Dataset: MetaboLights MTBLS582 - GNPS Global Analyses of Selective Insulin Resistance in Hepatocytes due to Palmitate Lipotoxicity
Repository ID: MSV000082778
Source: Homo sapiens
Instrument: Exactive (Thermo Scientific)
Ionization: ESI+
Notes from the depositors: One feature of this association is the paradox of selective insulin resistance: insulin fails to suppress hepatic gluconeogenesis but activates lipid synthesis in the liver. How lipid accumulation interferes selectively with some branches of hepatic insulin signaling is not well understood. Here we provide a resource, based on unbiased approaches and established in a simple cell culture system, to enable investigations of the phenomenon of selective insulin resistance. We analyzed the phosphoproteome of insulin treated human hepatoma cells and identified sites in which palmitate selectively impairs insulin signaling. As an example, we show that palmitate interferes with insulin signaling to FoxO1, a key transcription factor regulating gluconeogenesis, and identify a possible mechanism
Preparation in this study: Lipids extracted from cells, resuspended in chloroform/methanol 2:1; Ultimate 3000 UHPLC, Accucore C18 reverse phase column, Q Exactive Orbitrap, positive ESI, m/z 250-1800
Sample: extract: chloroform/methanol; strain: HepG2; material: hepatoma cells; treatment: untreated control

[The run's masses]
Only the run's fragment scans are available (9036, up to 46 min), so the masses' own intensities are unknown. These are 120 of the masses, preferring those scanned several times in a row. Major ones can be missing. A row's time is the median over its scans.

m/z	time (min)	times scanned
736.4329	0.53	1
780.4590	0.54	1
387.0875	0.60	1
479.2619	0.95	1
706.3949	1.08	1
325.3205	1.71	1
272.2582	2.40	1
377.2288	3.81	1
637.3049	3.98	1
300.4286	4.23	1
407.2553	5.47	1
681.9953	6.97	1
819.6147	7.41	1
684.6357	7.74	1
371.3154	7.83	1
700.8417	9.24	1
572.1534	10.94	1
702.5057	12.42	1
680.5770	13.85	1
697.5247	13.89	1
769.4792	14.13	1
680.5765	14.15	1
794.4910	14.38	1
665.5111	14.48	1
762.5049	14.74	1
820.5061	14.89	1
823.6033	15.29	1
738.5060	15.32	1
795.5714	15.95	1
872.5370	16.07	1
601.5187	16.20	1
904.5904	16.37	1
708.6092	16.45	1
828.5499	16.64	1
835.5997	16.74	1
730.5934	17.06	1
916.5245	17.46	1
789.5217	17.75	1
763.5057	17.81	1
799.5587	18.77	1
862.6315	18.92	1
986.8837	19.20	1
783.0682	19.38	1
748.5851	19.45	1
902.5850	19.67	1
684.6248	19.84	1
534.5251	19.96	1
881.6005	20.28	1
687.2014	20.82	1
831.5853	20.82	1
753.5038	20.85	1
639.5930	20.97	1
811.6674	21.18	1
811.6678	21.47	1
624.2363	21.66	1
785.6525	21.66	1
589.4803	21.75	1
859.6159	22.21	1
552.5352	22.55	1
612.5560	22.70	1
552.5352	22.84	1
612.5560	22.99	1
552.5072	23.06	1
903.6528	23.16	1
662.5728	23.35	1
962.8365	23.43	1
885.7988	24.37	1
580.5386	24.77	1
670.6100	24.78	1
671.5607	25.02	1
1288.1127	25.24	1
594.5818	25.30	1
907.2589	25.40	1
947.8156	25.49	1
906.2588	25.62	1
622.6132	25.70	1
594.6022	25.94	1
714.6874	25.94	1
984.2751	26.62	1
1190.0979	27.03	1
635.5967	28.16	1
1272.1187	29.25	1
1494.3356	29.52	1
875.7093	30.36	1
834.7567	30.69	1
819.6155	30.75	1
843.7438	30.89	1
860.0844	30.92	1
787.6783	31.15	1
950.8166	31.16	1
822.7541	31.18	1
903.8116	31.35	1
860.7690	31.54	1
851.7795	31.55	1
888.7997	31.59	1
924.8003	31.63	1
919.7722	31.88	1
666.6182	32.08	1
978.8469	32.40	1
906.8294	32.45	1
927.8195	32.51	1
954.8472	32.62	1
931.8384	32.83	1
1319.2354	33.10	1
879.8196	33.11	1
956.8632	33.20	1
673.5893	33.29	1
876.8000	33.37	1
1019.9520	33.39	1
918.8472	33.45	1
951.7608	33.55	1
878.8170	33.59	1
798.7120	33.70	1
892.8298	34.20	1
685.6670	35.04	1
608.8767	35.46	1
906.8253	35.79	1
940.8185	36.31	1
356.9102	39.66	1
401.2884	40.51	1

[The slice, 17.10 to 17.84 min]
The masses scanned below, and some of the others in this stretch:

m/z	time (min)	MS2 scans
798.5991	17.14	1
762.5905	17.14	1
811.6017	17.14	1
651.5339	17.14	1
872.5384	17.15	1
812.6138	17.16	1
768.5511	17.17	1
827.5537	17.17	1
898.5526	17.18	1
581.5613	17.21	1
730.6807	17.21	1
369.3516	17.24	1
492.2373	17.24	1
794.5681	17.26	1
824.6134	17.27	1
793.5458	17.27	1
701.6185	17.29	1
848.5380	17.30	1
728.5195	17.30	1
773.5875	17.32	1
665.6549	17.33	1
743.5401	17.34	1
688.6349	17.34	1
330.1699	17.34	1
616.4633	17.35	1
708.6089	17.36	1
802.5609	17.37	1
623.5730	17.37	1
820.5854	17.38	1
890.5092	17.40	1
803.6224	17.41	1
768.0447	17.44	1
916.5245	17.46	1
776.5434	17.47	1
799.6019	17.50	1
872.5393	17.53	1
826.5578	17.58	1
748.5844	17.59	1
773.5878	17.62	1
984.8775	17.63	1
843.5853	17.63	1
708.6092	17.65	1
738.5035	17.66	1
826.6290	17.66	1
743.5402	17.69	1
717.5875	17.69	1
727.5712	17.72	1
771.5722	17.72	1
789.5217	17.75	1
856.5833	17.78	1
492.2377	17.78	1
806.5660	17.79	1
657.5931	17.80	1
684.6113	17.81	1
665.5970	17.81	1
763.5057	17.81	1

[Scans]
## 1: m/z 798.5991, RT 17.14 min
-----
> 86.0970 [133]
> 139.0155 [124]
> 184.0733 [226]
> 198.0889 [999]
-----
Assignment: Ion formula probably C45H85NO8P+.

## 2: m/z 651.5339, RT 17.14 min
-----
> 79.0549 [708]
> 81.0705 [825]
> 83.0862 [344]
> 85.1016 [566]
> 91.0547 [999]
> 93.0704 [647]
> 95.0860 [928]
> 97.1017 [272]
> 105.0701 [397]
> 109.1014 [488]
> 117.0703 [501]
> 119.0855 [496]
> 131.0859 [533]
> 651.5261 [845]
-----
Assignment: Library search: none. Tentative formulas, best first: C43H71O4+, score 0.76; C35H75N2O6S+, score 0.24. The first would be C43H70O4 as [M+H]+. Small ions: 95.0860 C7H11+, 93.0704 C7H9+, 91.0547 C7H7+, 81.0705 C6H9+, 79.0549 C6H7+.

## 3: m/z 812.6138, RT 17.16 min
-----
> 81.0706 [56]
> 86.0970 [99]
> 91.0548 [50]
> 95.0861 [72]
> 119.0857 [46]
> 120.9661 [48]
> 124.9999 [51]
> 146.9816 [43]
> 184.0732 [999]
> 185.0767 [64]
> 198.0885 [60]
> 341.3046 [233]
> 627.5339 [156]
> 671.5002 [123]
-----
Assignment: Likely the lipid PC 38:3 (C46H86NO8P, [M+H]+). Confidence 0.76.

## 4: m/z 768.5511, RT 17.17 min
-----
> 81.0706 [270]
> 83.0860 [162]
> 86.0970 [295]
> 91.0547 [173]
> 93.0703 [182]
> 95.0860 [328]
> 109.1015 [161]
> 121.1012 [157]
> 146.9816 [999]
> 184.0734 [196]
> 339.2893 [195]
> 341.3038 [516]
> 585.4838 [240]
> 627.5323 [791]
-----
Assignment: Ion formula probably C41H80NNaO8P+. Confidence 0.70. Class: Glycerophospholipids.

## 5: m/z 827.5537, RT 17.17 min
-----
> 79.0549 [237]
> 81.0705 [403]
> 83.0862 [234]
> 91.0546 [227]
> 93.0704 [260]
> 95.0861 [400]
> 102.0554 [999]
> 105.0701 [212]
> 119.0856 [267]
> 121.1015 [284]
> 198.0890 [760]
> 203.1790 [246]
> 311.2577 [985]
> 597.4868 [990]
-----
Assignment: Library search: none. No formula scored well. Small ions: 121.1015 C9H13+, 119.0856 C9H11+, 102.0554 C4H8NO2+, 95.0861 C7H11+, 81.0705 C6H9+.

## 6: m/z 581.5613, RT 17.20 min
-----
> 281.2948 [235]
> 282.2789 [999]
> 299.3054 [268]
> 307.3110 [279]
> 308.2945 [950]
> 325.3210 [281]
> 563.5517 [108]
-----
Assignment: C36H73N2O3+; most likely C36H72N2O3 as [M+H]+. No structure assigned.

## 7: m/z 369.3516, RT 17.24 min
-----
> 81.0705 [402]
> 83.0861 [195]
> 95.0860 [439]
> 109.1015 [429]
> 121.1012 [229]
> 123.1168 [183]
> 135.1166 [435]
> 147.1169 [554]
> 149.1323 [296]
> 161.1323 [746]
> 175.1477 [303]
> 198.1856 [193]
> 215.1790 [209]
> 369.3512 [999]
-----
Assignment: [M+H-2H2O]+ of C27H48O2; a weak lead is 5-beta-cholestan-3-beta,6-beta-diol, CC(C)CCCC(C)C1CCC2C3CC(O)C4CC(O)CCC4(C)C3CCC12C or something close to it. Confidence 0.68. Class: Steroids and steroid derivatives.

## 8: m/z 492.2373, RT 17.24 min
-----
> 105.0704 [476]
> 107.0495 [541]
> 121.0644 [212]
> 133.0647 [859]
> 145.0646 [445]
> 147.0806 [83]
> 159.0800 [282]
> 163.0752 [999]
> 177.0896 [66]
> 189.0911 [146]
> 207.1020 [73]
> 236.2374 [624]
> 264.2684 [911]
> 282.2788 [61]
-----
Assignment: C29H34NO6+; most likely C29H30O6 as [M+NH4]+. No structure assigned. Confidence 0.95.
Ranked candidates for C29H30O6 [M+NH4]+:
- c1ccc(OCC2CO2)c(Cc2cccc(Cc3ccccc3OCC3CO3)c2OCC2CO2)c1: 0.09
- CC(c1ccc(OCC2CO2)cc1)(c1ccc(OCC2CO2)cc1)c1ccc(OCC2CO2)cc1: 0.06
- c1cc(OCC2CO2)ccc1Cc1ccc(Cc2ccc(OCC3CO3)cc2)c(OCC2CO2)c1: 0.04
- something else: 0.81

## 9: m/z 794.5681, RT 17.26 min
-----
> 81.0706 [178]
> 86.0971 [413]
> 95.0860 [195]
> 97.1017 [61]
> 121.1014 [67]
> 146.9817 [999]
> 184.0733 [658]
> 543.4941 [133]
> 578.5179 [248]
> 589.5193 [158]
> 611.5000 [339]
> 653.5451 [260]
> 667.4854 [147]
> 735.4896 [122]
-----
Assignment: Ion formula C45H81NO8P+; adduct and structure open. Confidence 0.92.

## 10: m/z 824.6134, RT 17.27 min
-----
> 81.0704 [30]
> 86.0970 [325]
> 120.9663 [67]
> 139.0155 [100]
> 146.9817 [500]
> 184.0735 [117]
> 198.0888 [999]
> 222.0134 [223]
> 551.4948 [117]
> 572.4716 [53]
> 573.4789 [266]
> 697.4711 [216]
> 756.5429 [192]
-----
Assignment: Ion formula probably C47H87NO8P+.

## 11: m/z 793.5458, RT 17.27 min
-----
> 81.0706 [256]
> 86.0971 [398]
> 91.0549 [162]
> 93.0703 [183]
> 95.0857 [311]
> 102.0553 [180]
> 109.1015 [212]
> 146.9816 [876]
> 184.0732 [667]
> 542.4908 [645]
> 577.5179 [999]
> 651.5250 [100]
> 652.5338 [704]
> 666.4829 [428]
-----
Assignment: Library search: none. No formula scored well. Small ions: 109.1015 C8H13+, 95.0857 C7H11+, 93.0703 C7H9+, 86.0971 C5H12N+, 81.0706 C6H9+.

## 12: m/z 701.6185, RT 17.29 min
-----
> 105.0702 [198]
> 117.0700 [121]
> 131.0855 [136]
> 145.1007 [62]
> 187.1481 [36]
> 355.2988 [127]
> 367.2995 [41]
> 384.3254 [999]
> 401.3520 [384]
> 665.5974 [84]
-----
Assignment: Ion formula probably C44H81N2O4+. Confidence 0.67.
Ranked candidates for C44H80N2O4 [M+H]+:
- CCCCCCC(O)CCCCCCCCCCC(=O)NCc1cccc(CNC(=O)CCCCCCCCCCC(O)CCCCCC)c1: 0.42
- something else: 0.58

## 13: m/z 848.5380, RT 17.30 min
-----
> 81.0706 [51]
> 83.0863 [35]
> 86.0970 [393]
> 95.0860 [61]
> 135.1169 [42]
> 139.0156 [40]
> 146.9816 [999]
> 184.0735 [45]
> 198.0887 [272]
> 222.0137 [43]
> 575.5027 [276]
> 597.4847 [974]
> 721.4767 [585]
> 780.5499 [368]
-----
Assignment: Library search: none. No formula scored well. Small ions: 95.0860 C7H11+, 86.0970 C5H12N+, 81.0706 C6H9+.

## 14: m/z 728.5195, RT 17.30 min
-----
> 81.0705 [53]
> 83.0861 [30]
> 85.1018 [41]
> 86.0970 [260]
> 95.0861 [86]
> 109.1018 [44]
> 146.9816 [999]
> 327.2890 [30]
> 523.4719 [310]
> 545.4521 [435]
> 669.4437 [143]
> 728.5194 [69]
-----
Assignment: C38H76NNaO8P+; most likely C38H76NO8P as [M+Na]+. No structure assigned. Confidence 0.92. Class: Glycerophospholipids.

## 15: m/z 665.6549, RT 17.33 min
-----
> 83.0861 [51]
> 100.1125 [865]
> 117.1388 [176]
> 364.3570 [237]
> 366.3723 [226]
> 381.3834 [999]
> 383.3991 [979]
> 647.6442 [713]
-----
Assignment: C42H85N2O3+; most likely C42H84N2O3 as [M+H]+. No structure assigned.

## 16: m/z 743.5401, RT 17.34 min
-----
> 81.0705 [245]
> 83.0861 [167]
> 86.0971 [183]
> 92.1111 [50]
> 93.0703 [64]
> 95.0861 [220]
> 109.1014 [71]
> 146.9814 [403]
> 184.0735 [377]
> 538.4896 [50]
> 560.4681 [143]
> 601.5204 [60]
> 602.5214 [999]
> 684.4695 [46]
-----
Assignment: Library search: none. No formula scored well. Small ions: 109.1014 C8H13+, 95.0861 C7H11+, 86.0971 C5H12N+, 83.0861 C6H11+, 81.0705 C6H9+.

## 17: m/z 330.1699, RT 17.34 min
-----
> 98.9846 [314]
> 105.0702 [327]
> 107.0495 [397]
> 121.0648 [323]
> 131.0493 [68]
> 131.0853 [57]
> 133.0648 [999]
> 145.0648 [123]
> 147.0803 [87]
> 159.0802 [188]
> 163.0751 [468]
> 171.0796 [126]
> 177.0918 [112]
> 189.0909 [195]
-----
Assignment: [M+NH4]+ of C19H20O4; a weak lead is c1cc(OCC2CO2)ccc1Cc1ccc(OCC2CO2)cc1 or something close to it. Confidence 0.57.
Ranked candidates for C19H20O4 [M+NH4]+:
- c1cc(OCC2CO2)ccc1Cc1ccc(OCC2CO2)cc1: 0.15
- c1ccc(OCC2CO2)c(Cc2ccccc2OCC2CO2)c1: 0.12
- c1ccc(OCC2CO2)c(Cc2ccc(OCC3CO3)cc2)c1: 0.07
- something else: 0.66

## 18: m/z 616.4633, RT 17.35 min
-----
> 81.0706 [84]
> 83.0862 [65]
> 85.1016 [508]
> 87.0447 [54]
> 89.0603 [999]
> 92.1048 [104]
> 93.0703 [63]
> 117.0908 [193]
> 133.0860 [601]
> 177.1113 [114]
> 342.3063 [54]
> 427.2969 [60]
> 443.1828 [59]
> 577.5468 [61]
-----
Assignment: [M+NH4]+ of C30H62O11; a weak lead is CCCCCCCCCCOCCOCCOCCOCCOCCOCCOCCOCCOCCOCCO or something close to it. Confidence 0.52. Class: Organooxygen compounds.
Ranked candidates for C30H62O11 [M+NH4]+:
- CCCCCCCCCCOCCOCCOCCOCCOCCOCCOCCOCCOCCOCCO: 0.36
- something else: 0.64

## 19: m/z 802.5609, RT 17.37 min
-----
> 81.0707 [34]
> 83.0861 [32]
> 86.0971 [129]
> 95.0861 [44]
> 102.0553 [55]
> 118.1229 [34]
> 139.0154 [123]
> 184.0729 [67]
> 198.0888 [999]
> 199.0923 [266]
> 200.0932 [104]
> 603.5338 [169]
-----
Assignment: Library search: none. No formula scored well. Small ions: 102.0553 C4H8NO2+, 86.0971 C5H12N+.

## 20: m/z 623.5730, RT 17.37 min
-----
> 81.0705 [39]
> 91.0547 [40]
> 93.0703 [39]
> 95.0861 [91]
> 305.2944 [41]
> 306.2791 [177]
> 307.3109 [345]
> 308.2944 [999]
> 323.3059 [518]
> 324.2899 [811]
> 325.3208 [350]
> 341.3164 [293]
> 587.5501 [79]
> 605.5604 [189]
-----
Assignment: C38H75N2O4+; most likely C38H74N2O4 as [M+H]+. No structure assigned. Confidence 0.96. Class: Fatty Acyls.
Ranked candidates for C38H74N2O4 [M+H]+:
- CCCCCCC(O)CC=CCCCCCCCC(=O)NCCNC(=O)CCCCCCCCCCC(O)CCCCCC (in silico): 0.10
- something else: 0.90

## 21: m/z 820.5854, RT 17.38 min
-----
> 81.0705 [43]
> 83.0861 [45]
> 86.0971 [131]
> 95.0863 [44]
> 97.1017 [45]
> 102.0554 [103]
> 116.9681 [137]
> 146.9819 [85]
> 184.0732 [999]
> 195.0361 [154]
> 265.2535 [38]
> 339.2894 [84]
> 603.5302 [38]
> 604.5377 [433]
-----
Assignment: C47H83NO8P+; most likely C47H82NO8P as [M+H]+. No structure assigned. Confidence 0.76. Class: Glycerophospholipids.

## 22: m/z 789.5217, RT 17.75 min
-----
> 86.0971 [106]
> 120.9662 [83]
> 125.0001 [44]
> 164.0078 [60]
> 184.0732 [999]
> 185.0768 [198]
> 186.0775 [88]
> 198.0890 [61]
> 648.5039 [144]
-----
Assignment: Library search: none. No formula scored well. Precursor loses C2H8NO4P to 648.5039. Small ions: 86.0971 C5H12N+.

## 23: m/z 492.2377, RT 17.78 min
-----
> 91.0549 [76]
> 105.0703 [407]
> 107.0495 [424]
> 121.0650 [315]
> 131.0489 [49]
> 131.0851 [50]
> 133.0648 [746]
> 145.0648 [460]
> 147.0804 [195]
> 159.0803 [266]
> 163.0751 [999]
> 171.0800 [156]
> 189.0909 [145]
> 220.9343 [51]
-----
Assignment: C29H34NO6+; most likely C29H30O6 as [M+NH4]+. No structure assigned. Confidence 0.99. Class: Benzene and substituted derivatives.
Ranked candidates for C29H30O6 [M+NH4]+:
- c1ccc(OCC2CO2)c(Cc2cccc(Cc3ccccc3OCC3CO3)c2OCC2CO2)c1: 0.09
- CC(c1ccc(OCC2CO2)cc1)(c1ccc(OCC2CO2)cc1)c1ccc(OCC2CO2)cc1: 0.06
- c1cc(OCC2CO2)ccc1Cc1ccc(Cc2ccc(OCC3CO3)cc2)c(OCC2CO2)c1: 0.04
- something else: 0.81

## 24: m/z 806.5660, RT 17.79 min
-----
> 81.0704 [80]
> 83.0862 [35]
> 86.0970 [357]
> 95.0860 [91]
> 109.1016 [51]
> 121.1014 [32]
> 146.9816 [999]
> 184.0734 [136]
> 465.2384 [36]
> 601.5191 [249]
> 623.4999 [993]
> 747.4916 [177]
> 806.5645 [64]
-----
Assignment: C44H82NNaO8P+; most likely C44H82NO8P as [M+Na]+. No structure assigned. Confidence 0.82. Class: Glycerophospholipids.

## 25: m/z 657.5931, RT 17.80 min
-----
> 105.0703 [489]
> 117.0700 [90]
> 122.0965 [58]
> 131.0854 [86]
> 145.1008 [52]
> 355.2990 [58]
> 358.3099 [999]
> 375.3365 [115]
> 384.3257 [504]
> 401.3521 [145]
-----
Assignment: Ion formula probably C42H77N2O3+.

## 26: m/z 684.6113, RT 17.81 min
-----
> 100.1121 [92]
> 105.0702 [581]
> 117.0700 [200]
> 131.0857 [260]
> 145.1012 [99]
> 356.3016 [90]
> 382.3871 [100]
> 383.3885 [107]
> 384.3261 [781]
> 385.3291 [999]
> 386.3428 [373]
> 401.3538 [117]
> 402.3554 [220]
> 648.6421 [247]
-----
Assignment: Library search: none. No formula scored well. Small ions: 145.1012 C11H13+, 131.0857 C10H11+, 117.0700 C9H9+, 105.0702 C8H9+, 100.1121 C6H14N+.

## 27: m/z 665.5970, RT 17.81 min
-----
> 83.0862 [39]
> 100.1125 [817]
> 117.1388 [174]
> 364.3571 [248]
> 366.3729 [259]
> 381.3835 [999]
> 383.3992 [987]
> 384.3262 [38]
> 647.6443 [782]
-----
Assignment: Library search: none. No formula scored well. Small ions: 117.1388 C6H17N2+, 100.1125 C6H14N+.

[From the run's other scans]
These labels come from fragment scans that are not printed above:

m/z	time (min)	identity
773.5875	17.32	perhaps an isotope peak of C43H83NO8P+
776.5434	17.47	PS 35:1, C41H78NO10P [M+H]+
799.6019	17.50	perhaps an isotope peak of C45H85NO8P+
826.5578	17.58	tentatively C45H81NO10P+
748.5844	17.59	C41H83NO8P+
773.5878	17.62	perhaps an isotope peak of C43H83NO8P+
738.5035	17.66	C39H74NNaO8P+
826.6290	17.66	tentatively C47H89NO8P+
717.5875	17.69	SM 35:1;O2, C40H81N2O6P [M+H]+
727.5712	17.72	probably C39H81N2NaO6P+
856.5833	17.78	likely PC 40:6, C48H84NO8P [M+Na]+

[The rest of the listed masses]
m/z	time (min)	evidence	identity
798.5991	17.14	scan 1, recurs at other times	tentatively C45H85NO8P+ (perhaps background, or a peak's tail)
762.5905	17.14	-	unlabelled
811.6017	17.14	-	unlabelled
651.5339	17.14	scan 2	unlabelled
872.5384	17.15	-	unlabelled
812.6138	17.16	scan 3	likely PC 38:3, C46H86NO8P [M+H]+
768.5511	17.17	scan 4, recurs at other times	tentatively C41H80NNaO8P+ (perhaps background, or a peak's tail)
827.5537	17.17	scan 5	unlabelled
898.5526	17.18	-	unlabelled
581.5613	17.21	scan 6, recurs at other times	probably C36H72N2O3 [M+H]+ (perhaps background, or a peak's tail)
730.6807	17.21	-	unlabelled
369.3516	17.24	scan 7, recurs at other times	tentatively 5-beta-cholestan-3-beta,6-beta-diol or an isomer, C27H48O2 [M+H-2H2O]+ (perhaps background, or a peak's tail)
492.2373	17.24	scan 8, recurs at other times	probably C29H30O6 [M+NH4]+ (perhaps background, or a peak's tail)
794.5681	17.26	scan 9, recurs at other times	C45H81NO8P+ (perhaps background, or a peak's tail)
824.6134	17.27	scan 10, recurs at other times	tentatively C47H87NO8P+ (perhaps background, or a peak's tail)
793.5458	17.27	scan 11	unlabelled
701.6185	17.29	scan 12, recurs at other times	tentatively C44H81N2O4+ (perhaps background, or a peak's tail)
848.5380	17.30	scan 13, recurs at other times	unlabelled (perhaps background, or a peak's tail)
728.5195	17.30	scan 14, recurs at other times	probably C38H76NO8P [M+Na]+ (perhaps background, or a peak's tail)
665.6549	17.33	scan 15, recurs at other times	probably C42H84N2O3 [M+H]+ (perhaps background, or a peak's tail)
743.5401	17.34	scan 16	unlabelled
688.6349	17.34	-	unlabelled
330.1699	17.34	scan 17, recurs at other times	tentatively c1cc(OCC2CO2)ccc1Cc1ccc(OCC2CO2)cc1 or an isomer, C19H20O4 [M+NH4]+, usually a lab contaminant (perhaps background, or a peak's tail)
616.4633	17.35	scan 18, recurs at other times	tentatively CCCCCCCCCCOCCOCCOCCOCCOCCOCCOCCOCCOCCOCCO or an isomer, C30H62O11 [M+NH4]+, usually a lab contaminant (perhaps background, or a peak's tail)
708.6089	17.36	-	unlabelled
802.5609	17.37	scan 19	unlabelled
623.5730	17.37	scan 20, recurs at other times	probably C38H74N2O4 [M+H]+ (perhaps background, or a peak's tail)
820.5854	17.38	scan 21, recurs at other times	probably C47H82NO8P [M+H]+ (perhaps background, or a peak's tail)
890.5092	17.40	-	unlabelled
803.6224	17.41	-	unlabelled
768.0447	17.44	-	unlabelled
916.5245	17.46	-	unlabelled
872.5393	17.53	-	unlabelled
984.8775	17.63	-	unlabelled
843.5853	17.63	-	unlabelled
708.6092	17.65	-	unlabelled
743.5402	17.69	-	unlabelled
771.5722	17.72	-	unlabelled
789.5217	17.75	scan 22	unlabelled
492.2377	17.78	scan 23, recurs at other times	probably C29H30O6 [M+NH4]+ (perhaps background, or a peak's tail)
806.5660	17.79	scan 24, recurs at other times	probably C44H82NO8P [M+Na]+ (perhaps background, or a peak's tail)
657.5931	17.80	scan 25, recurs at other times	tentatively C42H77N2O3+ (perhaps background, or a peak's tail)
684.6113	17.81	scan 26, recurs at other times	unlabelled (perhaps background, or a peak's tail)
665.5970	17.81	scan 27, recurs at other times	unlabelled (perhaps background, or a peak's tail)
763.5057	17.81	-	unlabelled